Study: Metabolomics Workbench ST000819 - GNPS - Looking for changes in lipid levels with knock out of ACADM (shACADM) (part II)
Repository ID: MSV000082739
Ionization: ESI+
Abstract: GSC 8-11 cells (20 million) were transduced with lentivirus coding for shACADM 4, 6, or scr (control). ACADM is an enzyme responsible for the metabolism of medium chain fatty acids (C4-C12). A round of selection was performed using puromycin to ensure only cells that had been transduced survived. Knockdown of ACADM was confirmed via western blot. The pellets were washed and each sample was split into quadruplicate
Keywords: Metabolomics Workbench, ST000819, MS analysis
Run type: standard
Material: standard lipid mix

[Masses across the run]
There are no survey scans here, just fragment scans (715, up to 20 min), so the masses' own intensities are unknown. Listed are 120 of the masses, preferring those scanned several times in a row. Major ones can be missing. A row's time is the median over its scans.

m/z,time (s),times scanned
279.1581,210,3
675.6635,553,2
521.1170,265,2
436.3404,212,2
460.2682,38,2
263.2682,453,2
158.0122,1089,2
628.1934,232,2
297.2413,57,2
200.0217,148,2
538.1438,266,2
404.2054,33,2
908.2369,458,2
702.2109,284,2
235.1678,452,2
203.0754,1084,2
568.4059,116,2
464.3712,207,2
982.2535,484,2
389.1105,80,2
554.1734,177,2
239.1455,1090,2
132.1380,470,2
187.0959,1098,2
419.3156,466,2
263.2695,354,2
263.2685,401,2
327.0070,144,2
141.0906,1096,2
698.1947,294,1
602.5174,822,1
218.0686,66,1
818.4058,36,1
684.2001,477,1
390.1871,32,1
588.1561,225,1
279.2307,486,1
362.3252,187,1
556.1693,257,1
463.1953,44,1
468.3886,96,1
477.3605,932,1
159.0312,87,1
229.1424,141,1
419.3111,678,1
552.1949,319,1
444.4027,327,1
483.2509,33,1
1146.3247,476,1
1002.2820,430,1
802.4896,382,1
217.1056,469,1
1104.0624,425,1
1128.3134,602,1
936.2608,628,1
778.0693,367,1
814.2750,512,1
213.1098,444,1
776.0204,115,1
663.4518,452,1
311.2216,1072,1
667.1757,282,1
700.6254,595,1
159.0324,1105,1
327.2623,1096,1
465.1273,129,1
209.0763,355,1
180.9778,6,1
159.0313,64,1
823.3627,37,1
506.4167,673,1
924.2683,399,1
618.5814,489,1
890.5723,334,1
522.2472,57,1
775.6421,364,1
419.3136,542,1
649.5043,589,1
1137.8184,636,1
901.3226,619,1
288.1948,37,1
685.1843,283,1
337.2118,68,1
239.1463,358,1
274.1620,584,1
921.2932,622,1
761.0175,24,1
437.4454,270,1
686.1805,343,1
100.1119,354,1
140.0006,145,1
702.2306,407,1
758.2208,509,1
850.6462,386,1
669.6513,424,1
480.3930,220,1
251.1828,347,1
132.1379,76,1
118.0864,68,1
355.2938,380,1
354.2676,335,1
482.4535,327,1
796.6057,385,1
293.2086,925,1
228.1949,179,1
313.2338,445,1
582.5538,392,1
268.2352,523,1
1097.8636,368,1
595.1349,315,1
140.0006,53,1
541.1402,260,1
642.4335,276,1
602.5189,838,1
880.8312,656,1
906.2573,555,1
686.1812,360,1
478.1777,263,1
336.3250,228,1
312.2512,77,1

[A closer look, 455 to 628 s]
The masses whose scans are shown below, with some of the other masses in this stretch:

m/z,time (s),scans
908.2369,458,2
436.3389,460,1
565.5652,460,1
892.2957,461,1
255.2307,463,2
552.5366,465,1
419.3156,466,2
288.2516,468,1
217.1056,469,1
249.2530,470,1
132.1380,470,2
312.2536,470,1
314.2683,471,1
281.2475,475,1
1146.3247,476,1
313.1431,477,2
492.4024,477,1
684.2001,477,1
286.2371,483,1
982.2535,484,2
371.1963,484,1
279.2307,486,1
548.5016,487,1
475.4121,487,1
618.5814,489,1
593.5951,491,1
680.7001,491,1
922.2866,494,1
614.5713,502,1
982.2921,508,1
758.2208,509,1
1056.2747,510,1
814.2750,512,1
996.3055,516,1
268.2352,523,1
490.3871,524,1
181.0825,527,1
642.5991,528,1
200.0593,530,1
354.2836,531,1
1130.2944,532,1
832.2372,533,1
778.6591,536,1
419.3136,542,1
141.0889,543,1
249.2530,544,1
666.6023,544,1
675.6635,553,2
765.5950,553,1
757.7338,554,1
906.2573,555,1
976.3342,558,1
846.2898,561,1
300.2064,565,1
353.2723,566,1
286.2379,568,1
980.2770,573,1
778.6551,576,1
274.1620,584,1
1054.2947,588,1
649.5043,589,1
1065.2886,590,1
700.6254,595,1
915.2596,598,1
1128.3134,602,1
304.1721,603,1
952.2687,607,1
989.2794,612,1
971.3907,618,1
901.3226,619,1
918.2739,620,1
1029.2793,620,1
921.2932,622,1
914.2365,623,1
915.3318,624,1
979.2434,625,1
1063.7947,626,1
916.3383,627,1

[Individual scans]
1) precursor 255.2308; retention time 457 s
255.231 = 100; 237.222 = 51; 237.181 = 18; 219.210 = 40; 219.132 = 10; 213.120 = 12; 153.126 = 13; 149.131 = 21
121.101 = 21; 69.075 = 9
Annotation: Composition C16H31O2+; not identified further.

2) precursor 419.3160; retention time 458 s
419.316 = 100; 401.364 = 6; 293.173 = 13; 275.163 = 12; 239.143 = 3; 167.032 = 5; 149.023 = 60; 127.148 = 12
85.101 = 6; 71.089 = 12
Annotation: Tentative composition C26H43O4+. Another ion of the same compound would help confirm this. (p = 0.67).
Peak assignments:
  85.101 = C6H13+
  127.148 = C9H19+
  149.023 = C8H5O3+
  275.163 = C17H23O3+ (loss of C9H20O)
  293.173 = C17H25O4+ (loss of C9H18)
  419.316 = precursor

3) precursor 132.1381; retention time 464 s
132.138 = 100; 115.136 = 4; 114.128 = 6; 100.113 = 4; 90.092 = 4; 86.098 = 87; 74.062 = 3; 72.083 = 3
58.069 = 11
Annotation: Composition C7H18NO+; not identified further. A better scan would help confirm this.

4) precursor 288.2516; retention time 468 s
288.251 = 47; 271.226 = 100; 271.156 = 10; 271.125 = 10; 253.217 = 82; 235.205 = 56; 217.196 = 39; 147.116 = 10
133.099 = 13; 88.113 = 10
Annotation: C16H34NO3+; most likely C16H30O3 as [M+NH4]+. No structure assigned. (p = 0.96).
Peak assignments:
  147.116 = C11H15+
  217.196 = C16H25+
  235.205 = C16H27O+ (loss of 2 H2O + NH3)
  253.217 = C16H29O2+ (loss of H2O + NH3)
  271.226 = C16H31O3+ (loss of NH3)
  288.251 = precursor

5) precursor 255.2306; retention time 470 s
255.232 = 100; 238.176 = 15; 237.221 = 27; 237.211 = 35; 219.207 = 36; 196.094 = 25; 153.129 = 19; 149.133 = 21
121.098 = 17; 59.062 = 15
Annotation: Tentative composition C16H31O2+.

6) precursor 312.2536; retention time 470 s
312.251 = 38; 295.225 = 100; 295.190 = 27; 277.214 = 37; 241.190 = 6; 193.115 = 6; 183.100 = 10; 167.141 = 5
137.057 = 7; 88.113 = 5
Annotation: Composition C18H34NO3+; not identified further. (p = 1.00).
Peak assignments:
  167.141 = C11H19O+ (loss of C7H15NO2)
  183.100 = C10H15O3+ (loss of C8H19N)
  277.214 = C18H29O2+ (loss of H2O + NH3)
  295.225 = C18H31O3+ (loss of NH3)
  312.251 = precursor
Candidates for C18H30O3 [M+NH4]+, with the chance of each:
  6-(5-octylfuran-2-yl)hexanoic acid, CCCCCCCCc1ccc(CCCCCC(=O)O)o1: 18%
  8-(5-hexylfuran-2-yl)octanoic acid, CCCCCCc1ccc(CCCCCCCC(=O)O)o1: 3%
  none of these: 79%

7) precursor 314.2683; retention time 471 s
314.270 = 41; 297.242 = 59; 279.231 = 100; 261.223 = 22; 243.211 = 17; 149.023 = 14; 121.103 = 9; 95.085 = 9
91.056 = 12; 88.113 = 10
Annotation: C18H36NO3+; most likely C18H32O3 as [M+NH4]+. No structure assigned. (p = 0.84).
Peak assignments:
  95.085 = C7H11+
  243.211 = C18H27+
  279.231 = C18H31O2+ (loss of H2O + NH3)
  297.242 = C18H33O3+ (loss of NH3)
  314.270 = precursor

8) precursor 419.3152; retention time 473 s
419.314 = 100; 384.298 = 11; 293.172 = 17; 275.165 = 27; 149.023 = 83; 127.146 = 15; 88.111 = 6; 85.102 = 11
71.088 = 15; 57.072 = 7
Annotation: Tentative composition C26H43O4+. Another ion of the same compound would help confirm this. (p = 0.79).
Peak assignments:
  85.102 = C6H13+
  149.023 = C8H5O3+
  275.165 = C17H23O3+ (loss of C9H20O)
  293.172 = C17H25O4+ (loss of C9H18)
  419.314 = precursor

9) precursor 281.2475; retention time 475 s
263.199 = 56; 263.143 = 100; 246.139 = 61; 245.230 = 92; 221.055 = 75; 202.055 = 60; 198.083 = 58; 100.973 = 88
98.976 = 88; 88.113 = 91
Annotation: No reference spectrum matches. No formula scored well. Small ions: 88.113 C5H14N+.

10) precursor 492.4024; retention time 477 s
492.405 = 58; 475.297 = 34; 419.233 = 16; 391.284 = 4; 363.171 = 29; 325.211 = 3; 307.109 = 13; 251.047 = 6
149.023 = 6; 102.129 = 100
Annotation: Tentative composition C30H54NO4+. This spectrum alone may not be enough to confirm it. (p = 0.67).
Peak assignments:
  149.023 = C8H5O3+
  492.405 = precursor

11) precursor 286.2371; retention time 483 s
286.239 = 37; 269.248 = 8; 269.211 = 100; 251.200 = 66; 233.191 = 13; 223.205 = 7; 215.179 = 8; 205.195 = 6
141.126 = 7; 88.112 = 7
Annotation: Tentative composition C16H32NO3+. (p = 0.80).
Peak assignments:
  88.112 = C5H14N+ (loss of C11H18O3)
  141.126 = C9H17O+ (loss of C7H15NO2)
  205.195 = C15H25+
  215.179 = C16H23+
  223.205 = C15H27O+ (loss of CH5NO2)
  233.191 = C16H25O+ (loss of 2 H2O + NH3)
  251.200 = C16H27O2+ (loss of H2O + NH3)
  269.211 = C16H29O3+ (loss of NH3)
  286.239 = precursor

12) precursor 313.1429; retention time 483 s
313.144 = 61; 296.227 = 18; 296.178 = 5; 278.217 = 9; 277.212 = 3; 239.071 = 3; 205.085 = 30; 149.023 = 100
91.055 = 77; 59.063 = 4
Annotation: Likely Benzyl butyl phthalate, CCCCOC(=O)c1ccccc1C(=O)OCc1ccccc1 or a close isomer (C19H20O4, [M+H]+). (p = 0.79). Likely class: Benzene and substituted derivatives.
Peak assignments:
  91.055 = C7H7+
  149.023 = C8H5O3+ (loss of C11H16O)
  205.085 = C12H13O3+ (loss of C7H8O)
  313.144 = precursor
Candidates for C19H20O4 [M+H]+, with the chance of each:
  Benzyl butyl phthalate, CCCCOC(=O)c1ccccc1C(=O)OCc1ccccc1: 44%
  none of these: 56%

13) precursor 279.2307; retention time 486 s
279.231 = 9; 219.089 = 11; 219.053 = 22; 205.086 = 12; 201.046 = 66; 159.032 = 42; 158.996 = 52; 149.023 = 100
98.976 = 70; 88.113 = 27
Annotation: Tentative composition C18H31O2+. This spectrum alone may not be enough to confirm it. Some main peaks are unassigned, so the spectrum may be mixed.

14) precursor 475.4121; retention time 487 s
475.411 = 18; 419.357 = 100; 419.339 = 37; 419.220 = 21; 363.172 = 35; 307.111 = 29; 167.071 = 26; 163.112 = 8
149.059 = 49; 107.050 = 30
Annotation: C31H55O3+; most likely C31H54O3 as [M+H]+. No structure assigned.

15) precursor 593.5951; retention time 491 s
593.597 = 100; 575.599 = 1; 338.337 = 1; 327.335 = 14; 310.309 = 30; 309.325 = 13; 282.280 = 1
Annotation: Likely CCCCCCCCCCCCCCCCCC(=O)NCCNC(=O)CCCCCCCCCCCCCCCCC or a close isomer (C38H76N2O2, [M+H]+). (p = 0.75). Likely class: Fatty Acyls.
Peak assignments:
  309.325 = C20H41N2+
  310.309 = C20H40NO+
  327.335 = C20H43N2O+
  593.597 = precursor

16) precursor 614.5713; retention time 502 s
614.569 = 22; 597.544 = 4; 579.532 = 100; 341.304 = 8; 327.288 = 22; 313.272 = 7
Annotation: DG 34:0, C37H72O5, [M+NH4]+; diacylglycerol by its class-specific fragments.
Peak assignments:
  313.272 = C19H37O3+
  327.288 = C20H39O3+
  341.304 = C21H41O3+
  579.532 = C37H71O4+ (loss of H2O + NH3)
  597.544 = C37H73O5+ (loss of NH3)
  614.569 = precursor

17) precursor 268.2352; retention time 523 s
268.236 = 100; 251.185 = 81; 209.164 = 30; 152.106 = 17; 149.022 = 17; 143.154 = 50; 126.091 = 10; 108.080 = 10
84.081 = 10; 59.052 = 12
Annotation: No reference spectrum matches. No formula scored well. Small ions: 143.154 C8H19N2+.

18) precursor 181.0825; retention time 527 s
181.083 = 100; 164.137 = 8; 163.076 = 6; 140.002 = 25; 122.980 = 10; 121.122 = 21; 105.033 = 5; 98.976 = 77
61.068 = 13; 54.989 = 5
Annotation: Tentative composition C8H14NaO3+. This spectrum alone may not be enough to confirm it.

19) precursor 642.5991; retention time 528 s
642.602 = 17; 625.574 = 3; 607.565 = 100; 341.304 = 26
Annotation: Tentative composition C39H80NO5+.
Peak assignments:
  341.304 = C21H41O3+
  607.565 = C39H75O4+ (loss of H2O + NH3)
  642.602 = precursor

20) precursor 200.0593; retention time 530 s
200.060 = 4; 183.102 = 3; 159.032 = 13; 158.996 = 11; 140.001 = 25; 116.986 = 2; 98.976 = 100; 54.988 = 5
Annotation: Likely calcium adduct ion: CaC7H14NO3+. (p = 0.58)

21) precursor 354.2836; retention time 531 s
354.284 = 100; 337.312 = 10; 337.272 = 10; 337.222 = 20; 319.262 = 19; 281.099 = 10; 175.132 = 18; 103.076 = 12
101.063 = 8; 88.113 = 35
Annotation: Tentative composition C17H40NO6+. This spectrum alone may not be enough to confirm it.

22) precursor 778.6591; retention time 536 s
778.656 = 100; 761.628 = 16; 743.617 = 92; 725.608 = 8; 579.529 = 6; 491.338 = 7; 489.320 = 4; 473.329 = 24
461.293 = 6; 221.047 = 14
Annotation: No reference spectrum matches. No formula scored well. Neutral losses: NH3 to 761.628, H2O + NH3 to 743.617.

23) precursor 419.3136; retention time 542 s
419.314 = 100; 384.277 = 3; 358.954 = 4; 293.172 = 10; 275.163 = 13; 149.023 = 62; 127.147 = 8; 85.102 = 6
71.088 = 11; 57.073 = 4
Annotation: Likely Diisononyl phthalate, CC(C)CCCCCCOC(=O)c1ccccc1C(=O)OCCCCCCC(C)C or a close isomer (C26H42O4, [M+H]+). (p = 0.87). Likely class: Benzene and substituted derivatives.
Peak assignments:
  85.102 = C6H13+
  127.147 = C9H19+
  149.023 = C8H5O3+
  275.163 = C17H23O3+ (loss of C9H20O)
  293.172 = C17H25O4+ (loss of C9H18)
  419.314 = precursor
Candidates for C26H42O4 [M+H]+, with the chance of each:
  Diisononyl phthalate, CC(C)CCCCCCOC(=O)c1ccccc1C(=O)OCCCCCCC(C)C: 38%
  Bis(3,5,5-trimethylhexyl) phthalate, CC(CCOC(=O)c1ccccc1C(=O)OCCC(C)CC(C)(C)C)CC(C)(C)C: 8%
  none of these: 54%

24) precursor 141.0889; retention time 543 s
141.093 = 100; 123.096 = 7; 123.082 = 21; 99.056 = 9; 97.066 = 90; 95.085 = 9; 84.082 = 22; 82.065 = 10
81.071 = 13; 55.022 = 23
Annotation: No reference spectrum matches. No formula scored well. Small ions: 99.056 C4H7N2O+, 97.066 C6H9O+, 95.085 C7H11+, 84.082 C5H10N+, 82.065 C5H8N+. Commonly read as 84.082 (lysine or pipecolate immonium), though other structures fit.

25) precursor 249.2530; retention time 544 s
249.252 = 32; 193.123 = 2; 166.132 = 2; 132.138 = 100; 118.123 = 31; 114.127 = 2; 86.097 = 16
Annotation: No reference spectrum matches. No formula scored well. Small ions: 132.138 C7H18NO+, 118.123 C6H16NO+.

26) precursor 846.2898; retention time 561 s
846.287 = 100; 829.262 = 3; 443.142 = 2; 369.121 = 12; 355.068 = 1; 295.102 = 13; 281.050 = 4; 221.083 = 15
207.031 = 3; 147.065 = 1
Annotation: Reads as siloxane background ion. (p = 0.95)

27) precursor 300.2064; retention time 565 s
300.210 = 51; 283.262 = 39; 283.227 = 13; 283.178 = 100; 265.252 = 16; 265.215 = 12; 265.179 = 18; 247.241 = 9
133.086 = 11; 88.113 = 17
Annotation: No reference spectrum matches. No formula scored well. Neutral losses: NH3 to 283.178. Small ions: 88.113 C5H14N+.

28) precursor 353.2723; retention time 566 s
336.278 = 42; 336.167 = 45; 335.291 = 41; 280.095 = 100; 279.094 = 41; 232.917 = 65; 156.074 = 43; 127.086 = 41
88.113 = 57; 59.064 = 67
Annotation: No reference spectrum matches. No formula scored well. Small ions: 88.113 C5H14N+.

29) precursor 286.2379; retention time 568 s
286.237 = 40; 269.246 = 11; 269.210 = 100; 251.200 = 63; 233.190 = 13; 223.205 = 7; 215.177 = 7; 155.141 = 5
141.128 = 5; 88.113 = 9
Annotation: Tentative composition C16H32NO3+. (p = 0.80).
Peak assignments:
  141.128 = C9H17O+ (loss of C7H15NO2)
  215.177 = C16H23+
  223.205 = C15H27O+ (loss of CH5NO2)
  233.190 = C16H25O+ (loss of 2 H2O + NH3)
  251.200 = C16H27O2+ (loss of H2O + NH3)
  269.210 = C16H29O3+ (loss of NH3)
  286.237 = precursor

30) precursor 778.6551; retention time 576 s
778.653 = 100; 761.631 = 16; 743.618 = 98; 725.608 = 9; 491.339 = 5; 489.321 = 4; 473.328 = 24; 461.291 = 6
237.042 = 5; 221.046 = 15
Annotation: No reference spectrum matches. No formula scored well. Neutral losses: NH3 to 761.631, H2O + NH3 to 743.618.

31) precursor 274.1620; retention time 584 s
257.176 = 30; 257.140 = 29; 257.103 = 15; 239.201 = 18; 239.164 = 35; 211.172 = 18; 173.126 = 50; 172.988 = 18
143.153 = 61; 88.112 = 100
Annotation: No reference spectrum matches. No formula scored well. Small ions: 143.153 C8H19N2+, 88.112 C5H14N+.

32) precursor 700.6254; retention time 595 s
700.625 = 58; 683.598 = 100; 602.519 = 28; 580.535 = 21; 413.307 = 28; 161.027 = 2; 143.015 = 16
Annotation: Composition C42H86NO4S+; not identified further. (p = 0.92).
Peak assignments:
  143.015 = C6H7O2S+
  602.519 = C35H72NO4S+ (loss of C7H14)
  683.598 = C42H83O4S+ (loss of NH3)
  700.625 = precursor

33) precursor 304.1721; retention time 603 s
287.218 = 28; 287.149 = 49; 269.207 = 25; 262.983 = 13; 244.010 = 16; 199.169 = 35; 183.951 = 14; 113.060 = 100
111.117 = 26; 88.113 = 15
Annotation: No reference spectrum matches. Candidate ion formulas, none certain: C14H26NO6+ 0.56. Under C14H26NO6+: assigned product ions: 287.149 C14H23O6+, 199.169 C12H23O2+, 113.060 C6H9O2+, 111.117 C8H15+.

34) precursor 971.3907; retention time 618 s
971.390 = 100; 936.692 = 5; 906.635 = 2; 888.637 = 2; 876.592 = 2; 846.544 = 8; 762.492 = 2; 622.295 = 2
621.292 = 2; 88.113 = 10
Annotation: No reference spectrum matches. No formula scored well. Small ions: 88.113 C5H14N+.

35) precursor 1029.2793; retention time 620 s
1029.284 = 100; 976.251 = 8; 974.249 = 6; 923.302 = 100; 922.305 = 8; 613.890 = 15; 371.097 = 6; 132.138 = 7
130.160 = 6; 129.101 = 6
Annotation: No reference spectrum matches. No formula scored well. Small ions: 132.138 C7H18NO+, 130.160 C8H20N+.

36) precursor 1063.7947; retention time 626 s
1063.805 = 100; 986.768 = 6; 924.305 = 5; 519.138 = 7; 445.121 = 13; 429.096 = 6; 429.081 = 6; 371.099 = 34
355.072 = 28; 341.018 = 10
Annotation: Reads as siloxane background ion. (p = 0.95)

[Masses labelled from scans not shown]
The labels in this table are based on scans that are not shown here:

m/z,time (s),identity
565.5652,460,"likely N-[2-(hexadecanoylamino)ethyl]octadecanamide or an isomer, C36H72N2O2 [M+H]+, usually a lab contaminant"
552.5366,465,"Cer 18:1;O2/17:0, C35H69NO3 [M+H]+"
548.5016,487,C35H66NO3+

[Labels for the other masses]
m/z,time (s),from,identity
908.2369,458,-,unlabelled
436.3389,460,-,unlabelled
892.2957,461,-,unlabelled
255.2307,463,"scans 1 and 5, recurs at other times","probably C16H31O2+ (perhaps background, or a peak's tail)"
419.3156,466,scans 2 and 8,tentatively C26H43O4+
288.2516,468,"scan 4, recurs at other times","probably C16H30O3 [M+NH4]+ (perhaps background, or a peak's tail)"
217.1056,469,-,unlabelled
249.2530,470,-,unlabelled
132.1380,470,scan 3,probably C7H18NO+
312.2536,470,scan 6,C18H34NO3+
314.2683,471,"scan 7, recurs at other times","probably C18H32O3 [M+NH4]+ (perhaps background, or a peak's tail)"
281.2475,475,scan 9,unlabelled
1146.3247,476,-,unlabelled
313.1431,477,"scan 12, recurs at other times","likely Benzyl butyl phthalate or an isomer, C19H20O4 [M+H]+, usually a lab contaminant (perhaps background, or a peak's tail)"
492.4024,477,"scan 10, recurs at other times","tentatively C30H54NO4+ (perhaps background, or a peak's tail)"
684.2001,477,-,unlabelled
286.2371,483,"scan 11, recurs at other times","tentatively C16H32NO3+ (perhaps background, or a peak's tail)"
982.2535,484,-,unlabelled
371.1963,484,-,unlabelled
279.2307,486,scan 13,tentatively C18H31O2+ (the spectrum may be mixed)
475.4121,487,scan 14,probably C31H54O3 [M+H]+
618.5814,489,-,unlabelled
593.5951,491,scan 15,"likely CCCCCCCCCCCCCCCCCC(=O)NCCNC(=O)CCCCCCCCCCCCCCCCC or an isomer, C38H76N2O2 [M+H]+, usually a lab contaminant"
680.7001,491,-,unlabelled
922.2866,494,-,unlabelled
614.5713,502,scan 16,"DG 34:0, C37H72O5 [M+NH4]+"
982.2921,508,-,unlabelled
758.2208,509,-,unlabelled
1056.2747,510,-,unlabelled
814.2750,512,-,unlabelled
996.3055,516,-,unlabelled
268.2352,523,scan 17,unlabelled
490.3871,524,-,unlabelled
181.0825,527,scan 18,tentatively C8H14NaO3+
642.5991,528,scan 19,tentatively C39H80NO5+
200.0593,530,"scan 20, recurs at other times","probably a calcium adduct ion (perhaps background, or a peak's tail)"
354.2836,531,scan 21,tentatively C17H40NO6+
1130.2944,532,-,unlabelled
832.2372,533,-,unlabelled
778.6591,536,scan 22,unlabelled
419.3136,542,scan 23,"likely Diisononyl phthalate or an isomer, C26H42O4 [M+H]+, usually a lab contaminant"
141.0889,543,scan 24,unlabelled
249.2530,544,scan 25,unlabelled
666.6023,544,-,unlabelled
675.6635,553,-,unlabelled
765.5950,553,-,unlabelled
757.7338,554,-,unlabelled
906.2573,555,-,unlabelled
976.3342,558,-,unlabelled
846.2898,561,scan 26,probably a siloxane background ion
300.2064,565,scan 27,unlabelled
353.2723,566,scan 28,unlabelled
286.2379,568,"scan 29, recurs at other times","tentatively C16H32NO3+ (perhaps background, or a peak's tail)"
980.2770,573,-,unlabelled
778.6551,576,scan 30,unlabelled
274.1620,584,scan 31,unlabelled
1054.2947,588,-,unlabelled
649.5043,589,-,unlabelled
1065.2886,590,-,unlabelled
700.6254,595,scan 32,C42H86NO4S+
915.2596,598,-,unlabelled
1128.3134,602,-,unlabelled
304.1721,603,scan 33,unlabelled
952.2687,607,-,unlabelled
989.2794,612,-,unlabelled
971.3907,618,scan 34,unlabelled
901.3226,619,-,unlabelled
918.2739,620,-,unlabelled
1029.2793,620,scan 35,unlabelled
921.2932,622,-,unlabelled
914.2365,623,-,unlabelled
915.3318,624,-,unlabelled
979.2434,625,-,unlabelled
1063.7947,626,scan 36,probably a siloxane background ion
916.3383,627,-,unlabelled